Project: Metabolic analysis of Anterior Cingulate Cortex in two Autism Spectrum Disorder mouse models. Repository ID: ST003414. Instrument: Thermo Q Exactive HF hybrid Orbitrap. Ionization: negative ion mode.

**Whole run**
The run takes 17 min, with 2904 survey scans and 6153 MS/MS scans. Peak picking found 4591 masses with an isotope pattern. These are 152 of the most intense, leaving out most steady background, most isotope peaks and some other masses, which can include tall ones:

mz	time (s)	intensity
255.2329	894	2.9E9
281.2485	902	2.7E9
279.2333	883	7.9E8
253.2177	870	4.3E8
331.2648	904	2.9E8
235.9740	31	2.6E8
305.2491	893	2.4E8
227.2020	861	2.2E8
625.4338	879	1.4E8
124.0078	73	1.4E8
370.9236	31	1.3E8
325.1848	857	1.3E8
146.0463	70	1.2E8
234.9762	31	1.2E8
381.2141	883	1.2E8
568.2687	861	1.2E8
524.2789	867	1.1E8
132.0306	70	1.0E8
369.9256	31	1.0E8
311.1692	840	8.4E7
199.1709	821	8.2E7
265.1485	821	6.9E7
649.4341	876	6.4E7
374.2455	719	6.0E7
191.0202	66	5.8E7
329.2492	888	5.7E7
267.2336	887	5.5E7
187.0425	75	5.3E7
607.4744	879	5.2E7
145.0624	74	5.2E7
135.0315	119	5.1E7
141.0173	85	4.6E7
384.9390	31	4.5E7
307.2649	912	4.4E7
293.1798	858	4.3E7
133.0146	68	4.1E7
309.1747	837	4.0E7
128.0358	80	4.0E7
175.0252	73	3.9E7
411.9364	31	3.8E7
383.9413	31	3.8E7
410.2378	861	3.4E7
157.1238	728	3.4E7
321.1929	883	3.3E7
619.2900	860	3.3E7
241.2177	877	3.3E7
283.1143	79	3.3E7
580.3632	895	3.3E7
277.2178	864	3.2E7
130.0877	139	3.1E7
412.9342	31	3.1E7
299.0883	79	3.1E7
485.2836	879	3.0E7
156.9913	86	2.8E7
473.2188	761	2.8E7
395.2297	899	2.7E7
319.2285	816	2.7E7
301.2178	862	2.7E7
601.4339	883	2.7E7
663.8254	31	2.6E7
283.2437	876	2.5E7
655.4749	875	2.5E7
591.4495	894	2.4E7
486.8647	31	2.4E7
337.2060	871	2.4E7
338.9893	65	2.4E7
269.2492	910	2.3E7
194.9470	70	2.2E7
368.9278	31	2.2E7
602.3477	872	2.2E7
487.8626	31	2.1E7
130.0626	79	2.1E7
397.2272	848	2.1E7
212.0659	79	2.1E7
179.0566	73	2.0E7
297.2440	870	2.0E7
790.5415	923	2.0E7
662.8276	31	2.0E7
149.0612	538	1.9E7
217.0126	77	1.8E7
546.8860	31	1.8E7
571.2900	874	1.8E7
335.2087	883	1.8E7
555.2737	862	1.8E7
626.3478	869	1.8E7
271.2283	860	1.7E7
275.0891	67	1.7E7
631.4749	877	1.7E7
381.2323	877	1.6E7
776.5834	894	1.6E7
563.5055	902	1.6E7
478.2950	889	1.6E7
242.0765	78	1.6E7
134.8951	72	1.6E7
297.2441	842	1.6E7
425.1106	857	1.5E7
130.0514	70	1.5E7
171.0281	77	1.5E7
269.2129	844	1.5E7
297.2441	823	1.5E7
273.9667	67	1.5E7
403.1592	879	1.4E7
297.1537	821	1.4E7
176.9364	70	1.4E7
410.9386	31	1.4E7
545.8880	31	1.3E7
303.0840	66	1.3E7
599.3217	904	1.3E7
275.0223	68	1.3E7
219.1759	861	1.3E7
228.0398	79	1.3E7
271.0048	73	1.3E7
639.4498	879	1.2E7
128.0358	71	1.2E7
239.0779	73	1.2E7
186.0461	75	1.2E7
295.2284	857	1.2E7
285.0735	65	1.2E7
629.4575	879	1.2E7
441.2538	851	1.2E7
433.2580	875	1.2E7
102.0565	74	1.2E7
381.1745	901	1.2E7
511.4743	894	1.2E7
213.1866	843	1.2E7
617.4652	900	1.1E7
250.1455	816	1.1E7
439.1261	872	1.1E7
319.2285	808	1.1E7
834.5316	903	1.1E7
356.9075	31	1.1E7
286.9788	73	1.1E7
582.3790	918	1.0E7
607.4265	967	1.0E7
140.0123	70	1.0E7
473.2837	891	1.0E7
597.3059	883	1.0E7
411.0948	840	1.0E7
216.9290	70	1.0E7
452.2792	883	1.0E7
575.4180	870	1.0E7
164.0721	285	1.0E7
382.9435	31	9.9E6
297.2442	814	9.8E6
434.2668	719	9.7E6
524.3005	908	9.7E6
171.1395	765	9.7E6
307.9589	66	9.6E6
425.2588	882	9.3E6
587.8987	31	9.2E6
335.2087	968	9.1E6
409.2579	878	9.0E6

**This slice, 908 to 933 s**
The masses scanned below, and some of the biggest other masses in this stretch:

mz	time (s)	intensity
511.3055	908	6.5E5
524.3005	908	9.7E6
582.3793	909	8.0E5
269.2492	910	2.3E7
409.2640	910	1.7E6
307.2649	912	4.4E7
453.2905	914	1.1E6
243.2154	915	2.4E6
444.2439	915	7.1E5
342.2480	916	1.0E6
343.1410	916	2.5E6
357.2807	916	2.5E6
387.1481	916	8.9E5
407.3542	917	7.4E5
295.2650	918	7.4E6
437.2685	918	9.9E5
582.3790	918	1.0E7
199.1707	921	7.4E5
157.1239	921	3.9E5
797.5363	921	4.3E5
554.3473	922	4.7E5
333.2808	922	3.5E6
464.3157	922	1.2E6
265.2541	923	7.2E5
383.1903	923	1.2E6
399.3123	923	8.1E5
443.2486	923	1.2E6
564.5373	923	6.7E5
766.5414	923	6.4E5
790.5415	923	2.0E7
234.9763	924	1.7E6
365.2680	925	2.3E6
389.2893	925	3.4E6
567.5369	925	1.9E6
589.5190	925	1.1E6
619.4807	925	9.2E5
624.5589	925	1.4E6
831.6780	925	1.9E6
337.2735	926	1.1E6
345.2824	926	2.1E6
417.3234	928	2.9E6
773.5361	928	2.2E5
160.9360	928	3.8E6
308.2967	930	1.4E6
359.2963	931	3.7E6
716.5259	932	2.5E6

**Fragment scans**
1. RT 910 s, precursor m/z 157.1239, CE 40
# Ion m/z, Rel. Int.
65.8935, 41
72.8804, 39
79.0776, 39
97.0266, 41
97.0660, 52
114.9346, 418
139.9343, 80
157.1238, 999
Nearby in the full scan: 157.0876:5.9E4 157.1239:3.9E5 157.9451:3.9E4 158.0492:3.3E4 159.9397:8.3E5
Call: Tentative composition C9H17O2-.

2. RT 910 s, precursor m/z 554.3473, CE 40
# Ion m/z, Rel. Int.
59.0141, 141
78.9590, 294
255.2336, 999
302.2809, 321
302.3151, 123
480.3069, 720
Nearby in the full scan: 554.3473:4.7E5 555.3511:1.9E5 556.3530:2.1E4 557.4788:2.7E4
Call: Probably LPC 16:0, C24H50NO7P, as [M+CH3COO]-. (p = 0.73).
Assigned peaks:
  59.0141: C2H3O2-
  78.9590: O3P-
  255.2336: C16H31O2-

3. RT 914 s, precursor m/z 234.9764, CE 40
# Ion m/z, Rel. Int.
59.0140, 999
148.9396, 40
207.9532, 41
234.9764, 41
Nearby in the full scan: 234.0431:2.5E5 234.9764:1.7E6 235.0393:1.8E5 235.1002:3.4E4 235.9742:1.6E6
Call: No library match. Ranked ion formulas (unconfirmed): C6H4ClN2O6- 0.11.

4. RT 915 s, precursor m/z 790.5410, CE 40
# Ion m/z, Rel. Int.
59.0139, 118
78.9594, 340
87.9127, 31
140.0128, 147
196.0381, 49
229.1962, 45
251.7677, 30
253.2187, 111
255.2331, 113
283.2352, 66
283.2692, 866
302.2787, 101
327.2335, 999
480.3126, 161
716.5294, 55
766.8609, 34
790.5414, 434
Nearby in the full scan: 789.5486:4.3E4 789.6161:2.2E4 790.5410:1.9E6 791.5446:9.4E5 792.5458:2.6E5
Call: Ion C45H77NO8P-, likely [M-H]- of C45H78NO8P; structure open. (p = 0.98).
Assigned peaks:
  59.0139: C2H3O2-
  78.9594: O3P-
  140.0128: C2H7NO4P-
  196.0381: C5H11NO5P-
  229.1962: C17H25-
  253.2187: C16H29O2-
  255.2331: C16H31O2-
  327.2335: C22H31O2-
  480.3126: C30H42NO4-
  790.5414: C45H77NO8P- (precursor)

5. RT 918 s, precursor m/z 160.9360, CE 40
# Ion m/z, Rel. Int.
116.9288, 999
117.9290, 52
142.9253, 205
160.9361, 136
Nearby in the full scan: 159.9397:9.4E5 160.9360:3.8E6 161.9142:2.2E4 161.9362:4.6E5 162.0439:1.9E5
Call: Likely inorganic or metal-containing ion. (p = 0.80)

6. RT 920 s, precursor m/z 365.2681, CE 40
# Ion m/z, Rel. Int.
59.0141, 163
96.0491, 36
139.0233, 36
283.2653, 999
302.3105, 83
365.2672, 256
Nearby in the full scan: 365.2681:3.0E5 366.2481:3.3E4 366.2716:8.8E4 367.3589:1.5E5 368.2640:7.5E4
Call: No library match. Ranked ion formulas (unconfirmed): C20H36F3O2- 0.21.

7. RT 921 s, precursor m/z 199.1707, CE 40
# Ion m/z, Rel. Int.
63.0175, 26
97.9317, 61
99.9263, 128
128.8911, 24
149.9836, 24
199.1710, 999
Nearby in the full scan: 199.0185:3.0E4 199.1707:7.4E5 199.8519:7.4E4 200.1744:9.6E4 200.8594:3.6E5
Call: The ion is C12H23O2-.

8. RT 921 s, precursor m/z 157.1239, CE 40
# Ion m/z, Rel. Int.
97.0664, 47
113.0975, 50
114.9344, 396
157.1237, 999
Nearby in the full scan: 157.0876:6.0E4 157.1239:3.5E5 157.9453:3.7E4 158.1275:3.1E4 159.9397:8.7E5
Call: Ion C9H17O2-, likely [M-H]- of C9H18O2; structure open.

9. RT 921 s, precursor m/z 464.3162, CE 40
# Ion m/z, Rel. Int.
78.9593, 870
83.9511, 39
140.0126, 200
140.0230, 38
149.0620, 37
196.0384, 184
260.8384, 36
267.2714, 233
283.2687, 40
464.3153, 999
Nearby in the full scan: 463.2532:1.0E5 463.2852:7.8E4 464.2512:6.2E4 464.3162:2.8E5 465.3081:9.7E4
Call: The ion is C23H47NO6P-. (p = 1.00).
Assigned peaks:
  78.9593: O3P-
  140.0126: C2H7NO4P-
  149.0620: C9H9O2-
  196.0384: C5H11NO5P-
  464.3153: C23H47NO6P- (precursor)

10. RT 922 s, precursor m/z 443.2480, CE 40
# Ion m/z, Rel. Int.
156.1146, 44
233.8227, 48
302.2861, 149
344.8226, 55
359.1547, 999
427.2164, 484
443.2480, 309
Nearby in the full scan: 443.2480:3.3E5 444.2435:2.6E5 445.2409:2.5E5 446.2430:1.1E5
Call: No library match. Ranked ion formulas (unconfirmed): C26H36ClN2O2- 0.65; C23H39O6S- 0.18. Top candidate: [M-H]- of C26H37ClN2O2. Assuming C26H36ClN2O2-: peaks explained: 427.2164 C25H32ClN2O2-, 359.1547 C20H24ClN2O2-.

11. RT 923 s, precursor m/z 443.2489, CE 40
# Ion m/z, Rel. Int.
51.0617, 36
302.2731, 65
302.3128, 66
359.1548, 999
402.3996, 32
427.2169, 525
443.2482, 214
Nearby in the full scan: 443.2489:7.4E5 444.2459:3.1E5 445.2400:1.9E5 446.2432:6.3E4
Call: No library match. Ranked ion formulas (unconfirmed): C26H36ClN2O2- 0.11; C23H39O6S- 0.10.

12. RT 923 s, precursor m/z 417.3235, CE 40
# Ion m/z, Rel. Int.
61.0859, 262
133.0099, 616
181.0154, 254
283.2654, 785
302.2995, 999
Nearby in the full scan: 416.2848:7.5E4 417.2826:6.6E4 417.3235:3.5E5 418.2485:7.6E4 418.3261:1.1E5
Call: Tentative composition C23H45O6-. A better scan would help confirm this. (p = 0.80).
Assigned peaks:
  283.2654: C18H35O2-
  302.2995: C22H38-•

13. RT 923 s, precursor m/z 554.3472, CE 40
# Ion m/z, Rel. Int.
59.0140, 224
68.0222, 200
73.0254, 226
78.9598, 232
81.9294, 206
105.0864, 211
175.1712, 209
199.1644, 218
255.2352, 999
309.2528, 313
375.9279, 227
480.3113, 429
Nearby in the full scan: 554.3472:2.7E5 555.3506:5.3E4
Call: Tentative composition C26H53NO9P-.

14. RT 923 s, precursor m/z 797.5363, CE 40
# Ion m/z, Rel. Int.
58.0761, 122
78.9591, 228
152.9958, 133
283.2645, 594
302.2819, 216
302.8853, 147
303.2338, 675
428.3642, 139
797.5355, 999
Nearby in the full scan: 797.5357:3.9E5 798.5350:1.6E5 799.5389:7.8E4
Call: Level 3: PG 18:0_20:4 | C44H79O10P | [M-H]-.
Assigned peaks:
  78.9591: O3P-
  152.9958: C3H6O5P-
  283.2645: C18H35O2-
  303.2338: C20H31O2-
  797.5355: C44H78O10P- (precursor)

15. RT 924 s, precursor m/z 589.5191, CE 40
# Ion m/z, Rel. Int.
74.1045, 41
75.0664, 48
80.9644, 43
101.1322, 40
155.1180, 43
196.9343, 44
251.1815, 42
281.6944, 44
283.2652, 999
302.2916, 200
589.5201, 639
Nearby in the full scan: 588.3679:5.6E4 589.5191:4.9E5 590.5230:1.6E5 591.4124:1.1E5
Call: Tentative composition C36H70NaO4-. This ion alone may not settle the call. (p = 0.72).
Assigned peaks:
  283.2652: C18H35O2-
  589.5201: C36H70NaO4- (precursor)

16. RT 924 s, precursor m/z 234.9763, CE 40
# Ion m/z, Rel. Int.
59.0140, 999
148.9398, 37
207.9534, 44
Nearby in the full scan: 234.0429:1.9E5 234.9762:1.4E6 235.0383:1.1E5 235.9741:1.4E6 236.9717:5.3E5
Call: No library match. Ranked ion formulas (unconfirmed): C6H4ClN2O6- 0.10.

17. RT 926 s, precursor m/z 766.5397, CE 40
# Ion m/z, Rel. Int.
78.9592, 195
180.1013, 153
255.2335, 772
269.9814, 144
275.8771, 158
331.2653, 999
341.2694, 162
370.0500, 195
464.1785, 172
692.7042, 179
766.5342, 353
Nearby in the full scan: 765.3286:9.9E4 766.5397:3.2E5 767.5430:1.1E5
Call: Tentative composition C43H77NO8P-. (p = 0.59).
Assigned peaks:
  78.9592: O3P-
  255.2335: C16H31O2-
  269.9814: C9H5NO7P-
  331.2653: C22H35O2-
  766.5342: C43H77NO8P- (precursor)

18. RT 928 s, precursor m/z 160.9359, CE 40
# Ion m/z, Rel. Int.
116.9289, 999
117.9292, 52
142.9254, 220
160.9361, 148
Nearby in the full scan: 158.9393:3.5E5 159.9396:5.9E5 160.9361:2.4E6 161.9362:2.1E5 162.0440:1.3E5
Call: Likely inorganic or metal-containing ion. (p = 0.80)

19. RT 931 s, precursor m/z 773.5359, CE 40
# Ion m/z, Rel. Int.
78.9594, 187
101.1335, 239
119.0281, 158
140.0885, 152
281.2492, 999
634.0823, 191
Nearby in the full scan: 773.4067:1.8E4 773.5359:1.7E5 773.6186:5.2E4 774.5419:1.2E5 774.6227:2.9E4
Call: Ion C42H78O10P-, likely [M-H]- of C42H79O10P; structure open. (p = 0.72).
Assigned peaks:
  78.9594: O3P-
  101.1335: C7H17-
  281.2492: C18H33O2-

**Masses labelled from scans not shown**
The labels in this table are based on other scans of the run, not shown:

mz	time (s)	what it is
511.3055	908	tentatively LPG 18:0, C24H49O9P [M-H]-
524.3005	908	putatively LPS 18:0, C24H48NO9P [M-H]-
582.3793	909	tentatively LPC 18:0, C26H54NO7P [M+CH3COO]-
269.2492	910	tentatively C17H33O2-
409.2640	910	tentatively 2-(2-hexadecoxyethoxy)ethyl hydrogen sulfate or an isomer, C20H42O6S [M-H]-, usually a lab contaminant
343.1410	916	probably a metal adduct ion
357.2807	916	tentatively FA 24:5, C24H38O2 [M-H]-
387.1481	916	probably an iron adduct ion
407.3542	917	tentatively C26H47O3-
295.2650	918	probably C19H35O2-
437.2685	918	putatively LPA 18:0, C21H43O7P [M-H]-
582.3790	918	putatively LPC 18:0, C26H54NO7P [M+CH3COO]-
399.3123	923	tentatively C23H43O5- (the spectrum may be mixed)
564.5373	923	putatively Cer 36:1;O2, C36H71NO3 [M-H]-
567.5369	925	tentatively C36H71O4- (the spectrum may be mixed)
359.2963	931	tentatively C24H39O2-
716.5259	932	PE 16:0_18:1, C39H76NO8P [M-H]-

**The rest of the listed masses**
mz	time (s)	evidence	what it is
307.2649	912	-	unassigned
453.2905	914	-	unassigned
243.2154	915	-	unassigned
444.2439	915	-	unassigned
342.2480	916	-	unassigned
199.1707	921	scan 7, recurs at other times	probably C12H23O2- (perhaps background, or a peak's tail)
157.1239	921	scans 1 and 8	probably C9H18O2 [M-H]-
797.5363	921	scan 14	PG 18:0_20:4 or its isomer BMP, C44H79O10P [M-H]-
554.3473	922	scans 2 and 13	likely LPC 16:0, C24H50NO7P [M+CH3COO]-
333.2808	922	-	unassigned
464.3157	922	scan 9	C23H47NO6P-
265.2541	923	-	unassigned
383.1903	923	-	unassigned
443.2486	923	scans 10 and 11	unassigned
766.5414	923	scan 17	tentatively C43H77NO8P-
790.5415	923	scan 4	probably C45H78NO8P [M-H]-
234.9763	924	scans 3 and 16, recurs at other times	unassigned (perhaps background, or a peak's tail)
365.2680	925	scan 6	unassigned
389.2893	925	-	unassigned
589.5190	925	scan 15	tentatively C36H70NaO4-
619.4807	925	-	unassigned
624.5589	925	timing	probably [M+CH3COO]- of the molecule that gives 564.5373 (putatively Cer 36:1;O2)
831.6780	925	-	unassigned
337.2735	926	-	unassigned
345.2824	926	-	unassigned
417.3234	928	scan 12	tentatively C23H45O6-
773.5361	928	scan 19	probably C42H79O10P [M-H]-
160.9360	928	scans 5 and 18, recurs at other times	probably an inorganic or metal-containing ion (perhaps background, or a peak's tail)
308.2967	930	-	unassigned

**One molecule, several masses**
- At 923 s, 2 masses probably come from one molecule, putatively Cer 36:1;O2 (C36H71NO3): 564.5373 [M-H]- and 624.5589 [M+CH3COO]-.